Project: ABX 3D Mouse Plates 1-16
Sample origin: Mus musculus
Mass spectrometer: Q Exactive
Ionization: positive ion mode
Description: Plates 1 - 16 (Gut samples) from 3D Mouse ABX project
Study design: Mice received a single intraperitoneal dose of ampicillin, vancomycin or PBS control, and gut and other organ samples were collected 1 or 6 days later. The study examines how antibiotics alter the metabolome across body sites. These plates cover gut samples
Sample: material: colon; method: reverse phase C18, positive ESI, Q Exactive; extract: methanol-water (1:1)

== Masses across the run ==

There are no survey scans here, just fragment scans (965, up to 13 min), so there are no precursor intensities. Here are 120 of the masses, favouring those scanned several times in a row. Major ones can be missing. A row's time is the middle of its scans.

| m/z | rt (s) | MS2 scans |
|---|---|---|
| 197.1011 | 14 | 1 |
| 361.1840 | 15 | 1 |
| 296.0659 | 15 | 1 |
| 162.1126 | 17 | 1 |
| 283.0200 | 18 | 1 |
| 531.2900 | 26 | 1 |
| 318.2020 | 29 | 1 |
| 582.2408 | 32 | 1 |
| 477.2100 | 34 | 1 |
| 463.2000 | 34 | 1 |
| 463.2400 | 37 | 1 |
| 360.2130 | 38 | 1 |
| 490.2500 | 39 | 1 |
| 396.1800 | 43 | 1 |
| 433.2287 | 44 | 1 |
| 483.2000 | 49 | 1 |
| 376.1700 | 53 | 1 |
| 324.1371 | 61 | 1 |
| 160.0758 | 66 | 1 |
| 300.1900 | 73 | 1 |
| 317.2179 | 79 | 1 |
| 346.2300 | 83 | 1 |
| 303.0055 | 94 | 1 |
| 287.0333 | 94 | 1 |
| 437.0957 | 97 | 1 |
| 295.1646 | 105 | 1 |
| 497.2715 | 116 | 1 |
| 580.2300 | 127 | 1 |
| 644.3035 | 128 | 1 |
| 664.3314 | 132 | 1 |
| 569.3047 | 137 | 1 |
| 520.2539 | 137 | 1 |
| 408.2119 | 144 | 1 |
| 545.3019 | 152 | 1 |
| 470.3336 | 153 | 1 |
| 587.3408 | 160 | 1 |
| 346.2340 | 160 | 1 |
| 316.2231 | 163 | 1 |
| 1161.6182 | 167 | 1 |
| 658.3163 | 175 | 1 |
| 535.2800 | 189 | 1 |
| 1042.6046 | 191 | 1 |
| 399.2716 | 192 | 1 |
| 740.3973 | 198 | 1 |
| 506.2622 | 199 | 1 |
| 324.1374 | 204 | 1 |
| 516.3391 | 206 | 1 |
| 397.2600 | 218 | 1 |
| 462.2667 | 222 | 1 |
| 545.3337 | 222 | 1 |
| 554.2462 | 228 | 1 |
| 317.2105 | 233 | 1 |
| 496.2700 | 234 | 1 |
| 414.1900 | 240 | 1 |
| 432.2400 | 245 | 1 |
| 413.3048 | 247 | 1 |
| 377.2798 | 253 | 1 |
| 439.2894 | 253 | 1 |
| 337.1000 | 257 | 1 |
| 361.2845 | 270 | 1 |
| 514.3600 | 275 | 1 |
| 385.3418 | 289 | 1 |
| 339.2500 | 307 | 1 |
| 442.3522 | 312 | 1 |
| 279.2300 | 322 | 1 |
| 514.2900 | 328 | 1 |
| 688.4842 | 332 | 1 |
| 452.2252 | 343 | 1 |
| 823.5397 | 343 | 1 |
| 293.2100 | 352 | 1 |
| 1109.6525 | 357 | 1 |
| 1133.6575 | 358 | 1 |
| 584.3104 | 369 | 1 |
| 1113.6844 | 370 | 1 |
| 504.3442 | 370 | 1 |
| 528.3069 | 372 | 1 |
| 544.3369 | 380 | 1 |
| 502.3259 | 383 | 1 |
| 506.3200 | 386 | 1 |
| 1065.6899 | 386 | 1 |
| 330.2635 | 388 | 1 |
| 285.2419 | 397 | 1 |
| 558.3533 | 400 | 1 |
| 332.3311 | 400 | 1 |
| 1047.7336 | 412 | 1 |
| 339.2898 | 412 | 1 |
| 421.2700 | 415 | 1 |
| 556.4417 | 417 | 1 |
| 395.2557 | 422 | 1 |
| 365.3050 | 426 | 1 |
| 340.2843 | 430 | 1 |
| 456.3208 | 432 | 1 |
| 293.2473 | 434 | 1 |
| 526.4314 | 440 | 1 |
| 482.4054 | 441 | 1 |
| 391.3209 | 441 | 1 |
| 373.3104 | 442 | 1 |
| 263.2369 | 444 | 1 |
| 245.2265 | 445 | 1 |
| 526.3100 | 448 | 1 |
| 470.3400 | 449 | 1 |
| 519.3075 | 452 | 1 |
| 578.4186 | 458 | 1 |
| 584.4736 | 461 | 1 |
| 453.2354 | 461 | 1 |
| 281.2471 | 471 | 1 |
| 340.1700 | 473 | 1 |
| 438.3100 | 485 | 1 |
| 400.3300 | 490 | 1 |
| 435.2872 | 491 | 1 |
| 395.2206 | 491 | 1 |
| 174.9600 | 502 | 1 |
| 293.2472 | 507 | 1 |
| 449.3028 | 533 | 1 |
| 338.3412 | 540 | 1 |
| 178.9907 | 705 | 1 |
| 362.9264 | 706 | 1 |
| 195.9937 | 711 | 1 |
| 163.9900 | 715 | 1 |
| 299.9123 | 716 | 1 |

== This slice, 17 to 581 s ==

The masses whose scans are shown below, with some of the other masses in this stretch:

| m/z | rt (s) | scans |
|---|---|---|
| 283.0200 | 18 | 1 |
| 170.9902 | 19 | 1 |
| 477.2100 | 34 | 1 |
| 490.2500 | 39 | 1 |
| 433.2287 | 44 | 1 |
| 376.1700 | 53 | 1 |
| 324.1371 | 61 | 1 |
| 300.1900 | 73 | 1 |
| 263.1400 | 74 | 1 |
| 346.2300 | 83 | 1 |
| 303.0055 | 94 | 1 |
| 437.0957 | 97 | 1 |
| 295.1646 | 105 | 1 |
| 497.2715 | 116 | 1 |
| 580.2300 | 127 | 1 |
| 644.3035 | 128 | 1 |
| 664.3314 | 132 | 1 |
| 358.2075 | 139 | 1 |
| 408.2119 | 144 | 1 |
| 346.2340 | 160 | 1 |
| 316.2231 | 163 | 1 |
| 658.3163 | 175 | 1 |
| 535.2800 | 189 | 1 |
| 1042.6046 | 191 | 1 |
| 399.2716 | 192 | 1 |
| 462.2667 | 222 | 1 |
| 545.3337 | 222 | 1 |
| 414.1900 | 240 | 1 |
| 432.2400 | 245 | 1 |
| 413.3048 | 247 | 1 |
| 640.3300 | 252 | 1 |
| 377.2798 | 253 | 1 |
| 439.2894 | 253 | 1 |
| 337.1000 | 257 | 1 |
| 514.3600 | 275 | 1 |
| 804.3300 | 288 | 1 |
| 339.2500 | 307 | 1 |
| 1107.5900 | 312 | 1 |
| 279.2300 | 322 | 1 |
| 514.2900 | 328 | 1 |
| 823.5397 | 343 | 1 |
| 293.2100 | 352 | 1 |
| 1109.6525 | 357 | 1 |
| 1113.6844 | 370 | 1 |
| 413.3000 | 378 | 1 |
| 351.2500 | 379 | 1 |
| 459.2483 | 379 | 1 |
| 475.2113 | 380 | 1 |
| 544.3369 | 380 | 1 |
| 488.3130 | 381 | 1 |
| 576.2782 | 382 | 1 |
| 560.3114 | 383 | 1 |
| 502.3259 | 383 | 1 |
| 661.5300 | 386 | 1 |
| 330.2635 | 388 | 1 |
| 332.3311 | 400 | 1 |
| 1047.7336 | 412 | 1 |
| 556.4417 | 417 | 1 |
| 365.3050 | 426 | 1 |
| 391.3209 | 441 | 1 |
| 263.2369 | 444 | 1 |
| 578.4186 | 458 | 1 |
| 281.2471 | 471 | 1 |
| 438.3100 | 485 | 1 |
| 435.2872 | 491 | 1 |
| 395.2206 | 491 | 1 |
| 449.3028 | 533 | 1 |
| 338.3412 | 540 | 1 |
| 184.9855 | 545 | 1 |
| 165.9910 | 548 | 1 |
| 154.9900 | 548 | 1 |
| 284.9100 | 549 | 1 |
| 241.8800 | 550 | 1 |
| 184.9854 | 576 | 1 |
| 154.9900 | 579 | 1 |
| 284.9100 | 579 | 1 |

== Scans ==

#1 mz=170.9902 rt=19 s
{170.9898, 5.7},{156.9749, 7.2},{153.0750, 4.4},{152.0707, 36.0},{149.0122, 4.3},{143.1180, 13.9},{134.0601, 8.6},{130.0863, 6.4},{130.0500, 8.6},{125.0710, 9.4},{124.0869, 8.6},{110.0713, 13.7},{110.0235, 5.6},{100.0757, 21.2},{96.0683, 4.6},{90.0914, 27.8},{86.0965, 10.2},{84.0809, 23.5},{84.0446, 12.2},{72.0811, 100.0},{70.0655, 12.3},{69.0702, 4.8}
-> Not annotated.

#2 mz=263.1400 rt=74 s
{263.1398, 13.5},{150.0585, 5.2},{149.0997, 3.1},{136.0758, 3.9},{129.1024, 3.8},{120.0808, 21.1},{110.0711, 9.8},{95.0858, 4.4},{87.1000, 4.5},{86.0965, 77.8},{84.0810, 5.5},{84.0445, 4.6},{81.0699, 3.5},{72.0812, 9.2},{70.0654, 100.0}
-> Likely formula C14H18N2O3 ([M+H]+, ion C14H19N2O3+). Confidence 0.75.
Peak formulas, by exact mass: m/z 263.1398 C14H19N2O3+ precursor; m/z 120.0808 C8H10N+; m/z 95.0858 C7H11+; m/z 86.0965 C5H12N+; m/z 84.0810 C5H10N+; m/z 84.0445 C4H6NO+; m/z 72.0812 C4H10N+; m/z 70.0654 C4H8N+

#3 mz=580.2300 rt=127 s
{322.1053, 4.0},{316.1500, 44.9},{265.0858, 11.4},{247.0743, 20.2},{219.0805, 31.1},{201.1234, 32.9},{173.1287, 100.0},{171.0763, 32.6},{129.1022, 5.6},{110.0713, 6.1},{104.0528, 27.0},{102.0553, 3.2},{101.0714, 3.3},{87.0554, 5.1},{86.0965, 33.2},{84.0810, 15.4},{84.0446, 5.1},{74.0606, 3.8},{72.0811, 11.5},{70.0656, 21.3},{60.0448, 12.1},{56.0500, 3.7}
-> Likely formula C22H37N5O11S ([M+H]+, ion C22H38N5O11S+). Confidence 0.96.
Chance of each structure for C22H37N5O11S [M+H]+: 0.17 CSCCC(NC(=O)C(CC(=O)O)NC(=O)C(CC(C)C)NC(=O)C(N)CO)C(=O)NC(CC(=O)O)C(=O)O (in silico); 0.83 other
Peak formulas, by exact mass: m/z 316.1500 C13H22N3O6+; m/z 247.0743 C9H15N2O4S+; m/z 201.1234 C9H17N2O3+; m/z 173.1287 C8H17N2O2+; m/z 171.0763 C7H11N2O3+; m/z 129.1022 C6H13N2O+; m/z 110.0713 C5H8N3+; m/z 104.0528 C4H10NS+; m/z 87.0554 C3H7N2O+; m/z 86.0965 C5H12N+; m/z 84.0810 C5H10N+; m/z 84.0446 C4H6NO+; m/z 72.0811 C4H10N+; m/z 70.0656 C4H8N+; m/z 60.0448 C2H6NO+

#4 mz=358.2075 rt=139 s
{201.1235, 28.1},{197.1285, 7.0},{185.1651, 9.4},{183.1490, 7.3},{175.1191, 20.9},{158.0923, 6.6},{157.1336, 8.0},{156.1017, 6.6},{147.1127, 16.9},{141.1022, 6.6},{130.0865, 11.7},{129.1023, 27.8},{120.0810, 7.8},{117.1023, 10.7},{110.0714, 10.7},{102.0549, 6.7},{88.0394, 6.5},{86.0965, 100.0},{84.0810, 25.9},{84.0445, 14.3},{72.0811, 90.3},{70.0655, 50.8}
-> Small ions: 158.0923 C6H12N3O2+, 157.1336 C8H17N2O+, 156.1017 C8H14NO2+, 147.1127 C6H15N2O2+, 141.1022 C7H13N2O+, 130.0865 C6H12NO2+, 129.1023 C6H13N2O+, 120.0810 C8H10N+, 117.1023 C5H13N2O+, 110.0714 C5H8N3+, 102.0549 C4H8NO2+, 88.0394 C3H6NO2+, 86.0965 C5H12N+, 84.0810 C5H10N+, 84.0445 C4H6NO+, 72.0811 C4H10N+, 70.0655 C4H8N+. Often a marker: 86.0965 (leucine or isoleucine immonium), 84.0810 (lysine or pipecolate immonium), 70.0655 (proline immonium); isomers are possible.

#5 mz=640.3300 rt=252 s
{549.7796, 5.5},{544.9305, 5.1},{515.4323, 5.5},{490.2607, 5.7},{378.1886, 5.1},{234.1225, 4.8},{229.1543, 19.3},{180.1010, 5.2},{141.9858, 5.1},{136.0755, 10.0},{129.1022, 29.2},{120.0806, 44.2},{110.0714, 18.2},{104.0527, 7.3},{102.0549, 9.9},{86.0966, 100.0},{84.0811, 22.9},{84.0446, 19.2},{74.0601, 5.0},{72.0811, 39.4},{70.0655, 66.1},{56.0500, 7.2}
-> Small ions: 129.1022 C6H13N2O+, 120.0806 C8H10N+, 110.0714 C5H8N3+, 102.0549 C4H8NO2+, 86.0966 C5H12N+, 84.0811 C5H10N+, 84.0446 C4H6NO+, 72.0811 C4H10N+, 70.0655 C4H8N+, 56.0500 C3H6N+. Often a marker: 120.0806 (phenylalanine immonium), 110.0714 (histidine immonium), 86.0966 (leucine or isoleucine immonium); isomers are possible.

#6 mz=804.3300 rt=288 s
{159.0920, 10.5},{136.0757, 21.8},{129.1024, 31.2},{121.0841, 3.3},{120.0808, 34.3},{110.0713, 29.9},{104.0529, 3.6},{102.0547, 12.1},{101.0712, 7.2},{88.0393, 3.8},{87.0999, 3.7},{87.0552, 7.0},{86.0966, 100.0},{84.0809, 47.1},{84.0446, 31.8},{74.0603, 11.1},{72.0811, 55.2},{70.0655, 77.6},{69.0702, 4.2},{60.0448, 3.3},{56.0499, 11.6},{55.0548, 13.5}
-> Small ions: 159.0920 C10H11N2+, 136.0757 C8H10NO+, 129.1024 C6H13N2O+, 120.0808 C8H10N+, 110.0713 C5H8N3+, 102.0547 C4H8NO2+, 101.0712 C4H9N2O+, 87.0552 C3H7N2O+, 86.0966 C5H12N+, 84.0809 C5H10N+, 84.0446 C4H6NO+, 74.0603 C3H8NO+, 72.0811 C4H10N+, 70.0655 C4H8N+, 56.0499 C3H6N+, 55.0548 C4H7+. Often a marker: 136.0757 (tyrosine immonium), 120.0808 (phenylalanine immonium), 110.0713 (histidine immonium); isomers are possible.

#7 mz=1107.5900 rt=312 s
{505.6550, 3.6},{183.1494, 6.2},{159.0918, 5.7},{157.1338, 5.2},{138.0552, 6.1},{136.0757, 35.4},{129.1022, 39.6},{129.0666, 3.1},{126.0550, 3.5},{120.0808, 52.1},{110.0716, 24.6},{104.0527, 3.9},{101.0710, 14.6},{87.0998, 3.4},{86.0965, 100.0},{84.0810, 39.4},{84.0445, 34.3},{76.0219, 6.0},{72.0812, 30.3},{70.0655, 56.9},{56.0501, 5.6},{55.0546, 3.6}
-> Small ions: 159.0918 C10H11N2+, 157.1338 C8H17N2O+, 138.0552 C7H8NO2+, 136.0757 C8H10NO+, 129.1022 C6H13N2O+, 120.0808 C8H10N+, 110.0716 C5H8N3+, 101.0710 C4H9N2O+, 86.0965 C5H12N+, 84.0810 C5H10N+, 84.0445 C4H6NO+, 72.0812 C4H10N+, 70.0655 C4H8N+, 56.0501 C3H6N+. Often a marker: 136.0757 (tyrosine immonium), 120.0808 (phenylalanine immonium), 110.0716 (histidine immonium); isomers are possible.

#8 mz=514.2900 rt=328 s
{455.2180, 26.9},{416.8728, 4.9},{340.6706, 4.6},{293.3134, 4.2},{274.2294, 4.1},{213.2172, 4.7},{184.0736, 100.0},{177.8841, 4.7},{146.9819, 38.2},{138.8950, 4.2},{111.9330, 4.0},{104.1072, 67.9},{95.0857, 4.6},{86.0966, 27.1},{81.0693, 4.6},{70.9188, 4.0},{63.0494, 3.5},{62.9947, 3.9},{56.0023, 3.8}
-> Ion formula C24H46NNaO7P+; adduct and structure open. Confidence 0.91.
Peak formulas, by exact mass: m/z 455.2180 C21H37NaO7P+; m/z 146.9819 C2H5NaO4P+; m/z 104.1072 C5H14NO+; m/z 95.0857 C7H11+; m/z 86.0966 C5H12N+; m/z 81.0693 C6H9+

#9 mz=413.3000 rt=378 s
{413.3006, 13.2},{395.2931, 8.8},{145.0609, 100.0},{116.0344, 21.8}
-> Ion formula C22H41N2O5+; adduct and structure open. A better scan would help confirm this. Confidence 0.93.
Peak formulas, by exact mass: m/z 413.3006 C22H41N2O5+ precursor; m/z 145.0609 C5H9N2O3+; m/z 116.0344 C4H6NO3+

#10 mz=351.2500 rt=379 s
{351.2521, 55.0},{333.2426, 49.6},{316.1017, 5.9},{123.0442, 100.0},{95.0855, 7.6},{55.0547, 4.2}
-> Ion formula probably C19H36NaO4+. A better scan would help confirm this. Confidence 0.66.
Peak formulas, by exact mass: m/z 351.2521 C19H36NaO4+ precursor; m/z 123.0442 C7H7O2+; m/z 95.0855 C7H11+; m/z 55.0547 C4H7+

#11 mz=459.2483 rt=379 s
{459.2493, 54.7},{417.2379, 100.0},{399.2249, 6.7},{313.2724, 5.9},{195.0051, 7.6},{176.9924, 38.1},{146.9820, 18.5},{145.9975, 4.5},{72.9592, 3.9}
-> Likely formula C21H41O7P ([M+Na]+, ion C21H41NaO7P+). A better scan would help confirm this. Confidence 0.72.
Chance of each structure for C21H41O7P [M+Na]+: 0.18 C=COP(=O)(O)OCC(O)COC(=O)CCCCCCCCCCCCCCC; 0.07 CCCCCCCCCCCCCCCC(=O)OCC(O)COP1(=O)OCCO1 (in silico); 0.75 other
Peak formulas, by exact mass: m/z 459.2493 C21H41NaO7P+ precursor; m/z 417.2379 C19H39NaO6P+; m/z 176.9924 C3H7NaO5P+; m/z 146.9820 C2H5NaO4P+

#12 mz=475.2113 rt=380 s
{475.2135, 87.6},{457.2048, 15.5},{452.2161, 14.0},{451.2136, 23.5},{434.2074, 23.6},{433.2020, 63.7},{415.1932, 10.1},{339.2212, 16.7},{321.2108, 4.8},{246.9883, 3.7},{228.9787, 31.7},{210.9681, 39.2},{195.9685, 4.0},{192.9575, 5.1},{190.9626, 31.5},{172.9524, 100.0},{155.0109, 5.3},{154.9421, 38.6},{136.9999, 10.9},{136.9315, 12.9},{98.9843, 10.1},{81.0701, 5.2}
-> Losses from the precursor: C2H2O to 433.2020. Small ions: 81.0701 C6H9+.

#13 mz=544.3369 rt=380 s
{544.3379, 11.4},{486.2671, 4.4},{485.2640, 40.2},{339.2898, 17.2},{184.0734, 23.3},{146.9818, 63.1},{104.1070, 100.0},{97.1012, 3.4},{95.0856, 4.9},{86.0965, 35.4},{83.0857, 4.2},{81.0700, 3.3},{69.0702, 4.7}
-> [M+Na]+ of LPC 18:1, C26H52NO7P; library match, given at the level the spectrum supports.
Peak formulas, by exact mass: m/z 544.3379 C26H52NNaO7P+ precursor; m/z 485.2640 C23H43NaO7P+; m/z 339.2898 C21H39O3+; m/z 146.9818 C2H5NaO4P+; m/z 104.1070 C5H14NO+; m/z 97.1012 C7H13+; m/z 95.0856 C7H11+; m/z 86.0965 C5H12N+; m/z 83.0857 C6H11+; m/z 81.0700 C6H9+

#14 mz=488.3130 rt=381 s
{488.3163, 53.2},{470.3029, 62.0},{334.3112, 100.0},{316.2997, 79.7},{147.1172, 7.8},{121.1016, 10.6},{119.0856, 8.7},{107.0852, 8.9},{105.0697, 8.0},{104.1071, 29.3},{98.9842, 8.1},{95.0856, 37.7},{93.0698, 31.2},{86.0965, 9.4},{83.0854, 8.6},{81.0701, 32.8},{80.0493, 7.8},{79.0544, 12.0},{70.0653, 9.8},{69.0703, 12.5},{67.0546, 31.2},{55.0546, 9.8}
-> Likely formula C25H46NO6P ([M+H]+, ion C25H47NO6P+). Confidence 0.85.
Chance of each structure for C25H46NO6P [M+H]+: 0.14 CCCCCC=CCC=CCC=CCC=CCCCCNCCOP(=O)(O)OCC(O)CO (in silico); 0.06 CCCCCC=CCC=CCCCCCCCCC#COCC(O)COP(=O)(O)OCCN; 0.80 other
Peak formulas, by exact mass: m/z 488.3163 C25H47NO6P+ precursor; m/z 470.3029 C25H45NO5P+; m/z 334.3112 C22H40NO+; m/z 316.2997 C22H38N+; m/z 147.1172 C11H15+; m/z 121.1016 C9H13+; m/z 119.0856 C9H11+; m/z 107.0852 C8H11+; m/z 105.0697 C8H9+; m/z 104.1071 C5H14NO+; m/z 98.9842 H4O4P+; m/z 95.0856 C7H11+; m/z 93.0698 C7H9+; m/z 86.0965 C5H12N+; m/z 83.0854 C6H11+; m/z 81.0701 C6H9+; m/z 80.0493 C5H6N+; m/z 79.0544 C6H7+; m/z 70.0653 C4H8N+; m/z 69.0703 C5H9+; m/z 67.0546 C5H7+; m/z 55.0546 C4H7+

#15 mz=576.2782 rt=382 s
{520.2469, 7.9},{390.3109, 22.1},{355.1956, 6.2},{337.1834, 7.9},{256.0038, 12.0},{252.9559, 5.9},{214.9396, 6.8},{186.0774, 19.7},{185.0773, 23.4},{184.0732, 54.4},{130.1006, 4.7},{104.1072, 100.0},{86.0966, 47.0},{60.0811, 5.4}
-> Small ions: 104.1072 C5H14NO+, 86.0966 C5H12N+, 60.0811 C3H10N+. Often a marker: 104.1072 (choline); isomers are possible.

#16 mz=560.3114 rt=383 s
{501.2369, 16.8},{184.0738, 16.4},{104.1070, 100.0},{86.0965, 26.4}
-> Appears at about the same time as scan 13, and together they fit one molecule, C26H52NO7P, as [M+Na]+ there and [M+K]+ here. Probably LPC 18:1, C26H52NO7P, as [M+K]+. Confidence 0.88.
Peak formulas, by exact mass: m/z 501.2369 C23H43KO7P+; m/z 104.1070 C5H14NO+; m/z 86.0965 C5H12N+

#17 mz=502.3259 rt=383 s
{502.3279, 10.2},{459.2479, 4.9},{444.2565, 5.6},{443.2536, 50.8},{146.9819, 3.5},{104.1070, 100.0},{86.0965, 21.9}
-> Likely formula C24H50NO6P ([M+Na]+, ion C24H50NNaO6P+). Confidence 1.00.
Peak formulas, by exact mass: m/z 502.3279 C24H50NNaO6P+ precursor; m/z 443.2536 C21H41NaO6P+; m/z 104.1070 C5H14NO+; m/z 86.0965 C5H12N+

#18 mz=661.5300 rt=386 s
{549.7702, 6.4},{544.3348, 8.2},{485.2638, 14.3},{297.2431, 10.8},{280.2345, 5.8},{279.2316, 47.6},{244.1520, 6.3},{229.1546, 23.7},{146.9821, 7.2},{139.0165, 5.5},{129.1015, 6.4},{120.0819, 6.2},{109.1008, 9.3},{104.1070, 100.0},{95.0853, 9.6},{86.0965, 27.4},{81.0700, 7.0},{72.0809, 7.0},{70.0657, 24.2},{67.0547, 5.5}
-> Small ions: 109.1008 C8H13+, 104.1070 C5H14NO+, 95.0853 C7H11+, 86.0965 C5H12N+, 81.0700 C6H9+, 72.0809 C4H10N+, 70.0657 C4H8N+, 67.0547 C5H7+. Often a marker: 104.1070 (choline), 86.0965 (leucine or isoleucine immonium), 70.0657 (proline immonium); isomers are possible.

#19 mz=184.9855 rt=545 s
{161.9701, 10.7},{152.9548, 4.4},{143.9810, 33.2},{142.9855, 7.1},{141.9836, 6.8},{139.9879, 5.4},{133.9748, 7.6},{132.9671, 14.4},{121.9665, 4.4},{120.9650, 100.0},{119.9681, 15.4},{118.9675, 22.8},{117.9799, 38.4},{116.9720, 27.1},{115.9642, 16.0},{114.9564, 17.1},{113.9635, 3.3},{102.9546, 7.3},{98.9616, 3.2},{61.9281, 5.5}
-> Likely inorganic or metal-containing ion. A better scan would help confirm this. Confidence 0.78.

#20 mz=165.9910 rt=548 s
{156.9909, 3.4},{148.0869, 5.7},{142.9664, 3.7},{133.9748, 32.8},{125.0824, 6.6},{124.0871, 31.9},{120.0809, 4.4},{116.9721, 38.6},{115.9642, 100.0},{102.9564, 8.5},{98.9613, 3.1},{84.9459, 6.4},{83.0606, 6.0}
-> Likely inorganic or metal-containing ion. Confidence 0.80.

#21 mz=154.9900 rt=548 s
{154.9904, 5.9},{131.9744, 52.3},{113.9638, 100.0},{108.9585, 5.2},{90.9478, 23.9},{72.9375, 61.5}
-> Likely inorganic or metal-containing ion. Confidence 0.80.

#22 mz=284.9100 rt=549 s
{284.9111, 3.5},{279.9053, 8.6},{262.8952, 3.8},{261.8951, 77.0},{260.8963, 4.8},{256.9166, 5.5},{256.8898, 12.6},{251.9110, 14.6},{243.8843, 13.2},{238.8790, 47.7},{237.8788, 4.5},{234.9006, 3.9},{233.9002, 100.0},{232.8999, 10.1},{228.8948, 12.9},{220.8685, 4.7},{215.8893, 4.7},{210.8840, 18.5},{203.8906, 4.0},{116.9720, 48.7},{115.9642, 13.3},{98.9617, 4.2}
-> Likely inorganic or metal-containing ion. Confidence 0.80.

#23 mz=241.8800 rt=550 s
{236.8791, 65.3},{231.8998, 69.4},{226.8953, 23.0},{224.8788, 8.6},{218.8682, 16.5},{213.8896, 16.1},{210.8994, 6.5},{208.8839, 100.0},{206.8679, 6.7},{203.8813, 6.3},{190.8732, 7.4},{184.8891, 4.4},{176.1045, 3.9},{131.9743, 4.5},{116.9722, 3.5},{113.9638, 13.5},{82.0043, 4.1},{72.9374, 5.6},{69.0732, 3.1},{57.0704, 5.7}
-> Likely inorganic or metal-containing ion. Confidence 0.80.

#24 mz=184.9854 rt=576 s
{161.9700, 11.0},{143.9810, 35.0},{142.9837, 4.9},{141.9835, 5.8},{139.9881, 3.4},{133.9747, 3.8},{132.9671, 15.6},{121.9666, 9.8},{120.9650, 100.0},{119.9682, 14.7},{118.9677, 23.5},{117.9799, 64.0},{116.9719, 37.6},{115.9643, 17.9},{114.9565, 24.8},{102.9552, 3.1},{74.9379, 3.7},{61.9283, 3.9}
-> Likely inorganic or metal-containing ion. A better scan would help confirm this. Confidence 0.78.

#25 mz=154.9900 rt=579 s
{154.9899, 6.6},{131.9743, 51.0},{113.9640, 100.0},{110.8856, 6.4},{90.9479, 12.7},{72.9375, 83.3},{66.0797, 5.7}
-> Likely inorganic or metal-containing ion. Confidence 0.80.

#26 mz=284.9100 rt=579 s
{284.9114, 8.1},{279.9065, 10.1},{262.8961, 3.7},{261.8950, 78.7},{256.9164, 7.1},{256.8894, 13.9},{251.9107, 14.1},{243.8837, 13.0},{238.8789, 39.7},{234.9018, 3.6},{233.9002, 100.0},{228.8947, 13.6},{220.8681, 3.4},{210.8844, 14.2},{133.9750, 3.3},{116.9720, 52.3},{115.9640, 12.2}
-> Likely inorganic or metal-containing ion. Confidence 0.80.

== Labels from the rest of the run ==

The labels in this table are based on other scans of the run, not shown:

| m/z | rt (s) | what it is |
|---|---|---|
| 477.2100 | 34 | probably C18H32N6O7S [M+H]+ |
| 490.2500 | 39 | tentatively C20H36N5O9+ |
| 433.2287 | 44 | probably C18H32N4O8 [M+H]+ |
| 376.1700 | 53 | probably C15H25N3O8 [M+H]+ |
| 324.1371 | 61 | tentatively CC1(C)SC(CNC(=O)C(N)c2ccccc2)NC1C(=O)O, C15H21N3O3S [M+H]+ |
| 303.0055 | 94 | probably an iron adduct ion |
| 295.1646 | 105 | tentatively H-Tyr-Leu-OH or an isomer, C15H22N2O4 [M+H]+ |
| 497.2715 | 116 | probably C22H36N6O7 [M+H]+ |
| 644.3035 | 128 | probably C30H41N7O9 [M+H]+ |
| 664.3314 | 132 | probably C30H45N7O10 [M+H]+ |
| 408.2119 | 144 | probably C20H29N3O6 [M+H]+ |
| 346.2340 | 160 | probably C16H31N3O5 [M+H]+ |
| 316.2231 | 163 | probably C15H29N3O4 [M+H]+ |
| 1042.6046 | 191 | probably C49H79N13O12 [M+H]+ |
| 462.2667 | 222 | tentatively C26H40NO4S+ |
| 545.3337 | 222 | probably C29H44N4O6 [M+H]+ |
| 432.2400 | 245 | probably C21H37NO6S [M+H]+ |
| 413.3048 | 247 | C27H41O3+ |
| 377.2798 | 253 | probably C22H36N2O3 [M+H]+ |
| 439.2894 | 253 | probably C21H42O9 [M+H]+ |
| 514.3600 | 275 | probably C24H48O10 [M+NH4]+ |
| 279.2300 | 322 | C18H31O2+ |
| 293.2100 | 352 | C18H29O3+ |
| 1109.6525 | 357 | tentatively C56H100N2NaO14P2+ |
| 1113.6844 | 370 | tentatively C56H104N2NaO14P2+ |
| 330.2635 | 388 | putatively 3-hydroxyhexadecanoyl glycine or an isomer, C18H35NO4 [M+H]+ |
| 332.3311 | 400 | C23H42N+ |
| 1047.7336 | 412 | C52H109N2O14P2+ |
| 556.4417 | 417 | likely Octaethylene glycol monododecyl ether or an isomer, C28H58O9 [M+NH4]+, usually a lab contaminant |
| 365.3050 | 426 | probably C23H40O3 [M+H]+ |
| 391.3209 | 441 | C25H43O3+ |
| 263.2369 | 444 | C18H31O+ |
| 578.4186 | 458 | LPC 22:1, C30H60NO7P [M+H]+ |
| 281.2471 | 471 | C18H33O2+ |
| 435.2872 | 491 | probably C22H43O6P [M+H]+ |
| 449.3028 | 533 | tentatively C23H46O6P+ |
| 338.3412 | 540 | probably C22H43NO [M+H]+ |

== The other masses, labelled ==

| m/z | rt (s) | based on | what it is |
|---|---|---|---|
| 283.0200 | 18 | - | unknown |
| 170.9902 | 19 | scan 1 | unknown |
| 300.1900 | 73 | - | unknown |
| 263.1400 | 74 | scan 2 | probably C14H18N2O3 [M+H]+ |
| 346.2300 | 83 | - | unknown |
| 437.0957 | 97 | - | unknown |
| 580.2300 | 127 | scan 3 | probably C22H37N5O11S [M+H]+ |
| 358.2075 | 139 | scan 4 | unknown |
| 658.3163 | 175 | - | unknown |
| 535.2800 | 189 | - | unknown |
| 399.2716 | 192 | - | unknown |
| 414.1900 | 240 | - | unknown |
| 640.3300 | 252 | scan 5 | unknown |
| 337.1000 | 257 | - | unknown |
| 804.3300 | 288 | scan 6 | unknown |
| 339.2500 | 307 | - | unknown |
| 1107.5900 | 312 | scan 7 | unknown |
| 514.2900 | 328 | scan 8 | C24H46NNaO7P+ |
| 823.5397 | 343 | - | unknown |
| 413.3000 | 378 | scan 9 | probably C22H41N2O5+ |
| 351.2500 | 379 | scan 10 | tentatively C19H36NaO4+ |
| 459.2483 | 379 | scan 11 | probably C21H41O7P [M+Na]+ |
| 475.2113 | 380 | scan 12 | unknown |
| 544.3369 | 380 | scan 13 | putatively LPC 18:1, C26H52NO7P [M+Na]+ |
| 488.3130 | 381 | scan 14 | probably C25H46NO6P [M+H]+ |
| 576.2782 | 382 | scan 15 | unknown |
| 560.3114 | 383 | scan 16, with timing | probably [M+K]+ of the molecule that gives 544.3369 (putatively LPC 18:1) |
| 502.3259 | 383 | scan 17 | probably C24H50NO6P [M+Na]+ |
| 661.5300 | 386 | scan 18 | unknown |
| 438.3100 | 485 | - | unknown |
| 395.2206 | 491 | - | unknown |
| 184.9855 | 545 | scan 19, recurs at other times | probably an inorganic or metal-containing ion (perhaps background, or a peak's tail) |
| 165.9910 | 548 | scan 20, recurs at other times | probably an inorganic or metal-containing ion (perhaps background, or a peak's tail) |
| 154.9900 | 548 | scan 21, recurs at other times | probably an inorganic or metal-containing ion (perhaps background, or a peak's tail) |
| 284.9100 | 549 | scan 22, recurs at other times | probably an inorganic or metal-containing ion (perhaps background, or a peak's tail) |
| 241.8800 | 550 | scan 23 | probably an inorganic or metal-containing ion |
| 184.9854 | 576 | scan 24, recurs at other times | probably an inorganic or metal-containing ion (perhaps background, or a peak's tail) |
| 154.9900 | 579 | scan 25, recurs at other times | probably an inorganic or metal-containing ion (perhaps background, or a peak's tail) |
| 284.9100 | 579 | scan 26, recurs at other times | probably an inorganic or metal-containing ion (perhaps background, or a peak's tail) |

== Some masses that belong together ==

- At 380 s, 2 masses probably come from one molecule, putatively LPC 18:1 (C26H52NO7P): 544.3369 [M+Na]+ and 560.3114 [M+K]+.